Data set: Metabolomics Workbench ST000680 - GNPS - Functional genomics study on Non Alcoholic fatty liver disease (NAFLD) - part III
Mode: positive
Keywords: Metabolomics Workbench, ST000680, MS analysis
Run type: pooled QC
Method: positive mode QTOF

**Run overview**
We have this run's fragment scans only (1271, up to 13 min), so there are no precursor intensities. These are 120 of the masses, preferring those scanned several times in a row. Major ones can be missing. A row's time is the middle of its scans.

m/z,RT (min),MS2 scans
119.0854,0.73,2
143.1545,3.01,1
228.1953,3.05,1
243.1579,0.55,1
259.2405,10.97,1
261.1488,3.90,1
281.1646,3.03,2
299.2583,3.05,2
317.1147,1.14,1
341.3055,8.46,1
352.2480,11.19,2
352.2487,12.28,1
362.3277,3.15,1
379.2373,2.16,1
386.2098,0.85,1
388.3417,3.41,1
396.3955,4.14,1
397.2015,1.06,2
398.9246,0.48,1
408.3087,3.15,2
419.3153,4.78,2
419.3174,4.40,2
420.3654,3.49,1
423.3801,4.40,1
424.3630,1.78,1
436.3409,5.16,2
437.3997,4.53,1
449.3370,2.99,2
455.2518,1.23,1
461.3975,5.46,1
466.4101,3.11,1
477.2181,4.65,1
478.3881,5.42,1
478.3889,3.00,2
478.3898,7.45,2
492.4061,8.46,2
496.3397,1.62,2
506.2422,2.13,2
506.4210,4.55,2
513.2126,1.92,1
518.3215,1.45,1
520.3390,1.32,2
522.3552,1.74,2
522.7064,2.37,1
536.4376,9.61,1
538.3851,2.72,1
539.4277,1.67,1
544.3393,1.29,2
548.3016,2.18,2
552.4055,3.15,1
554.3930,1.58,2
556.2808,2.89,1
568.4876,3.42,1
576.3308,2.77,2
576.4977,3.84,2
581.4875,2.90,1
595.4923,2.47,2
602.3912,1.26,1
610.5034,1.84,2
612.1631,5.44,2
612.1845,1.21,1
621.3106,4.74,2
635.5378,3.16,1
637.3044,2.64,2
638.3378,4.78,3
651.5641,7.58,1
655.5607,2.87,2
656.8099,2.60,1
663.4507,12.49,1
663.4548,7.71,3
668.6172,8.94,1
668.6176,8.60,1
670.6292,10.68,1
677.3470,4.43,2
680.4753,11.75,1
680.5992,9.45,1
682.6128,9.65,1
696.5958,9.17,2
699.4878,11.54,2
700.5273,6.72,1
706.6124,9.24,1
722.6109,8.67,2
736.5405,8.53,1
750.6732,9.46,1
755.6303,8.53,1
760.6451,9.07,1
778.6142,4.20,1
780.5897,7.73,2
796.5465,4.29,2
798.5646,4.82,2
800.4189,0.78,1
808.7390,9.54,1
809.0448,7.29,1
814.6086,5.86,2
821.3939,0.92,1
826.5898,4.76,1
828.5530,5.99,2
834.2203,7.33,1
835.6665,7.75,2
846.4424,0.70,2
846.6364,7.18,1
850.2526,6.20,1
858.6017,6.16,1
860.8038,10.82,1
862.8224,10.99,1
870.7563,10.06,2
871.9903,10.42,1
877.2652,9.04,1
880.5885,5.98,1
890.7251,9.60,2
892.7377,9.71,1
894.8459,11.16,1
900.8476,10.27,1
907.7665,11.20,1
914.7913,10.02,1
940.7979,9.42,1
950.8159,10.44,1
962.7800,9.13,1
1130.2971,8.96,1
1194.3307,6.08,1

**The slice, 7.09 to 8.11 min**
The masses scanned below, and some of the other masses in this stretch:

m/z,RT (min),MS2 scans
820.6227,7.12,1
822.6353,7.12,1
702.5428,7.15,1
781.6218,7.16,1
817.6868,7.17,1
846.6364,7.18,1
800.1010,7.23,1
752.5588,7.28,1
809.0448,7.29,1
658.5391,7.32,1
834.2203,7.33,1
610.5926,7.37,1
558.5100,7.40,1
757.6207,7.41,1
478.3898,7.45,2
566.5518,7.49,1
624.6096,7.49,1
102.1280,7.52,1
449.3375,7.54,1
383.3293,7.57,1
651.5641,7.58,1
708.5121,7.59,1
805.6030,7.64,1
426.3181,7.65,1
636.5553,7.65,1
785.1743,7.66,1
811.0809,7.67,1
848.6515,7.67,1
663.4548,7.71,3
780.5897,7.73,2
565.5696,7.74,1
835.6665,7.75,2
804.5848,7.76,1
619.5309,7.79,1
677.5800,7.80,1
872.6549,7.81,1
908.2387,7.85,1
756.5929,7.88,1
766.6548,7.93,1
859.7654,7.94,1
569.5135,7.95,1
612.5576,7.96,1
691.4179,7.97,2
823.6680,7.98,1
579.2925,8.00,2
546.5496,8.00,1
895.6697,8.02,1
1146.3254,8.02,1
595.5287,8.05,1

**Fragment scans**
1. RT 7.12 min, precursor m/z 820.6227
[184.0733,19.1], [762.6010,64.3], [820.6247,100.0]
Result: Best ion formula, uncertain: C48H87NO7P+. This scan alone may not settle the call.

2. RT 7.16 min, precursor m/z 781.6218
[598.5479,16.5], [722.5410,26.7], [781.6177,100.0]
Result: C43H87N2NaO6P+; most likely C43H87N2O6P as [M+Na]+. No structure assigned. Confidence 0.95. Class: Sphingolipids.
Peak assignments: 722.5410 C40H78NNaO6P+ (C3H9N lost) | 781.6177 C43H87N2NaO6P+ precursor

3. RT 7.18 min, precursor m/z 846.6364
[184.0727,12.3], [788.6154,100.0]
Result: Best ion formula, uncertain: C50H89NO7P+. This scan alone may not settle the call.

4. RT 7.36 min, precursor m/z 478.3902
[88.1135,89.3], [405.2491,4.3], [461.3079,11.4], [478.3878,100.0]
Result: Best ion formula, uncertain: C29H52NO4+. This scan alone may not settle the call.

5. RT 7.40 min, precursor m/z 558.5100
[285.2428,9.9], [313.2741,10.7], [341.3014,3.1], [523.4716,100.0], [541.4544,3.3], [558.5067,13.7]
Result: Best ion formula, uncertain: C33H68NO5+.
Peak assignments: 285.2428 C17H33O3+ | 313.2741 C19H37O3+ | 523.4716 C33H63O4+ (H2O + NH3 lost) | 558.5067 C33H68NO5+ precursor

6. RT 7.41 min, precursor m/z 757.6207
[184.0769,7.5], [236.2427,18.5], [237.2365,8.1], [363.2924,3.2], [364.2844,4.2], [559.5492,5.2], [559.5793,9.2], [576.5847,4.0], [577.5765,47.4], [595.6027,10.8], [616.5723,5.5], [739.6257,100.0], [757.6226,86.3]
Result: Best ion formula, uncertain: C43H86N2O6P+.

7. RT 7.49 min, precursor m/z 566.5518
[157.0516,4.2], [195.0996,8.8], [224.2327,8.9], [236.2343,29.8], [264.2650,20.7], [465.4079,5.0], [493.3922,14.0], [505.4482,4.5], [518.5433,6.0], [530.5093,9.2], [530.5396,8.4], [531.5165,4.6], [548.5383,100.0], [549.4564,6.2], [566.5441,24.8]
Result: Neutral losses: H2O to 548.5383. Candidate ion formulas, none certain: C36H72NO3+ 0.65. The first would be C36H71NO3 as [M+H]+. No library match.

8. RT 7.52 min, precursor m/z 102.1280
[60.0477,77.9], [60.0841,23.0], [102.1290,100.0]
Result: Best ion formula, uncertain: C6H16N+.

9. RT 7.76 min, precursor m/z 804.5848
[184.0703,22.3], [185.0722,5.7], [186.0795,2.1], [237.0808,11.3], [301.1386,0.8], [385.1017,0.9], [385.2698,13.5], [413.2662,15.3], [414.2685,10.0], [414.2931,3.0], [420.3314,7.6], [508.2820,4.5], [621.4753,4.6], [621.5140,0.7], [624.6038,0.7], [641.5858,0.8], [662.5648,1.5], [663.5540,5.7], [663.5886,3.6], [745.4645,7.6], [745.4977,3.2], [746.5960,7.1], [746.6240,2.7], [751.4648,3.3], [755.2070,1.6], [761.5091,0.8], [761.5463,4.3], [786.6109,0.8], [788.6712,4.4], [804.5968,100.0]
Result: Best ion formula, uncertain: C47H83NO7P+. This scan alone may not settle the call.

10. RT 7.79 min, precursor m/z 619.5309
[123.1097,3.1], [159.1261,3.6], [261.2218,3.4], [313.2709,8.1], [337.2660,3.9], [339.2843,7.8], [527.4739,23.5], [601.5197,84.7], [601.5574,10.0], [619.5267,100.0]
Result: C39H71O5+; most likely C39H70O5 as [M+H]+. No structure assigned. Confidence 0.80.
Peak assignments: 261.2218 C18H29O+ | 601.5197 C39H69O4+ (H2O lost) | 619.5267 C39H71O5+ precursor

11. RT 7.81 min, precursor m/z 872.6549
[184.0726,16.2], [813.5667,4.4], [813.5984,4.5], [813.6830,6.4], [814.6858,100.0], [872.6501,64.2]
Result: Best ion formula, uncertain: C50H92NNaO7P+.

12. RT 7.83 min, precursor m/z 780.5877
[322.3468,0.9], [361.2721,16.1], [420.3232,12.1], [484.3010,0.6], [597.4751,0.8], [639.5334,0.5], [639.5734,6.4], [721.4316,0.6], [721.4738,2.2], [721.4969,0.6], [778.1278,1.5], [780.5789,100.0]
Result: Formula: undetermined. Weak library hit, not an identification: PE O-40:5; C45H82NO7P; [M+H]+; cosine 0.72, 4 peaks.

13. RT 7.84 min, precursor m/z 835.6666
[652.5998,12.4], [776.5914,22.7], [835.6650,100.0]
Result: Likely the lipid SM 42:2;O2 (C47H93N2O6P, [M+Na]+). Confidence 0.82.
Peak assignments: 776.5914 C44H84NNaO6P+ (C3H9N lost) | 835.6650 C47H93N2NaO6P+ precursor

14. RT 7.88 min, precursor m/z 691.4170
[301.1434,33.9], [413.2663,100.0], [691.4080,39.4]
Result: Best ion formula, uncertain: C40H60NaO8+. This scan alone may not settle the call. Confidence 0.80.
Peak assignments: 301.1434 C18H21O4+

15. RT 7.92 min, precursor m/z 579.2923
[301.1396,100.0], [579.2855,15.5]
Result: Best ion formula, uncertain: C32H44NaO8+. This scan alone may not settle the call. Confidence 0.88.
Peak assignments: 301.1396 C16H22NaO4+ | 579.2855 C32H44NaO8+ precursor

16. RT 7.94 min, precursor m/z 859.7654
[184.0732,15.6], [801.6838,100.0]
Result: Tentatively the lipid SM 45:0;O2 (C50H103N2O6P, [M+H]+). Confidence 0.53.
Peak assignments: 184.0732 C5H15NO4P+ | 801.6838 C46H94N2O6P+ (C4H10 lost)

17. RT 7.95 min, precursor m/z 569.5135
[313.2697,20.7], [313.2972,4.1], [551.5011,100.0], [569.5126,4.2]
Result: Best ion formula, uncertain: C35H69O5+.
Peak assignments: 551.5011 C35H67O4+ (H2O lost) | 569.5126 C35H69O5+ precursor

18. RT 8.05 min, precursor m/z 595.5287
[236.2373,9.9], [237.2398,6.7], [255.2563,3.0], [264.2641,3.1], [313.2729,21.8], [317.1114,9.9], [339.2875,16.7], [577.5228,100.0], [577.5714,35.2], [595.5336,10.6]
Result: The ion is C37H71O5+. This scan alone may not settle the call.

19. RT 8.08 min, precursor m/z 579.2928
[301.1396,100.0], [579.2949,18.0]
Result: Best ion formula, uncertain: C32H44NaO8+. Confidence 0.76.
Peak assignments: 301.1396 C16H22NaO4+ | 579.2949 C32H44NaO8+ precursor

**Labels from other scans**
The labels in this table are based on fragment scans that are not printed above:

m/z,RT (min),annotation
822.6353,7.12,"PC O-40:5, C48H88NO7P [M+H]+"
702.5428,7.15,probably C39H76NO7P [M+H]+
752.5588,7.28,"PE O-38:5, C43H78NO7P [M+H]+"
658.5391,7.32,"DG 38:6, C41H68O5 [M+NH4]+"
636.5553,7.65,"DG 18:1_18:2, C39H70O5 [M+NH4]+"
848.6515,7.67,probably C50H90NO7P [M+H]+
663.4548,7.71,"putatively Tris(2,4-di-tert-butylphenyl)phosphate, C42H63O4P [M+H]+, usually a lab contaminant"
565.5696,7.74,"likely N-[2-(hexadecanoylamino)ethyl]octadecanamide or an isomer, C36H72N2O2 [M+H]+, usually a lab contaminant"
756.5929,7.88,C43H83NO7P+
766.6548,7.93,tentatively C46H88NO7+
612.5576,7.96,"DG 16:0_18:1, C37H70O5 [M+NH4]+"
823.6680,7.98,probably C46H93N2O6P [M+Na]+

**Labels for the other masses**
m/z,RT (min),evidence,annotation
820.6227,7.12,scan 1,tentatively C48H87NO7P+
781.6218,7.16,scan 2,probably C43H87N2O6P [M+Na]+
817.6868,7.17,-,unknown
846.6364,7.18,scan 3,tentatively C50H89NO7P+
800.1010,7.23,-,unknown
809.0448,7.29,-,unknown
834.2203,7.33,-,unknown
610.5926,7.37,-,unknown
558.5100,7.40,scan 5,tentatively C33H68NO5+
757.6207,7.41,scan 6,tentatively C43H86N2O6P+
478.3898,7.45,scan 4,tentatively C29H52NO4+
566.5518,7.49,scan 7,unknown
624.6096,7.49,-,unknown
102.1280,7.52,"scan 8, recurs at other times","tentatively C6H16N+ (perhaps background, or a peak's tail)"
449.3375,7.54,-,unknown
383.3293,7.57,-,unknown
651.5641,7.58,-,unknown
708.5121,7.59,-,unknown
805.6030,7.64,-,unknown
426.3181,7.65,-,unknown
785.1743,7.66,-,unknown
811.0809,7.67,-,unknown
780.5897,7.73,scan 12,unknown
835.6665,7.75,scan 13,"likely SM 42:2;O2, C47H93N2O6P [M+Na]+"
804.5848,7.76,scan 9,tentatively C47H83NO7P+
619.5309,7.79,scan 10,probably C39H70O5 [M+H]+
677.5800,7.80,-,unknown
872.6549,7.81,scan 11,tentatively C50H92NNaO7P+
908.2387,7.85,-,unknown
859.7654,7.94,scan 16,"tentatively SM 45:0;O2, C50H103N2O6P [M+H]+"
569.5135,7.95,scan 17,tentatively C35H69O5+
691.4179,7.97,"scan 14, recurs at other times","tentatively C40H60NaO8+ (perhaps background, or a peak's tail)"
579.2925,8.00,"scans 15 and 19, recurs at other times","tentatively C32H44NaO8+ (perhaps background, or a peak's tail)"
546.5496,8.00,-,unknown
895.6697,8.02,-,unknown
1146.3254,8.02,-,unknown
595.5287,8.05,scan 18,probably C37H71O5+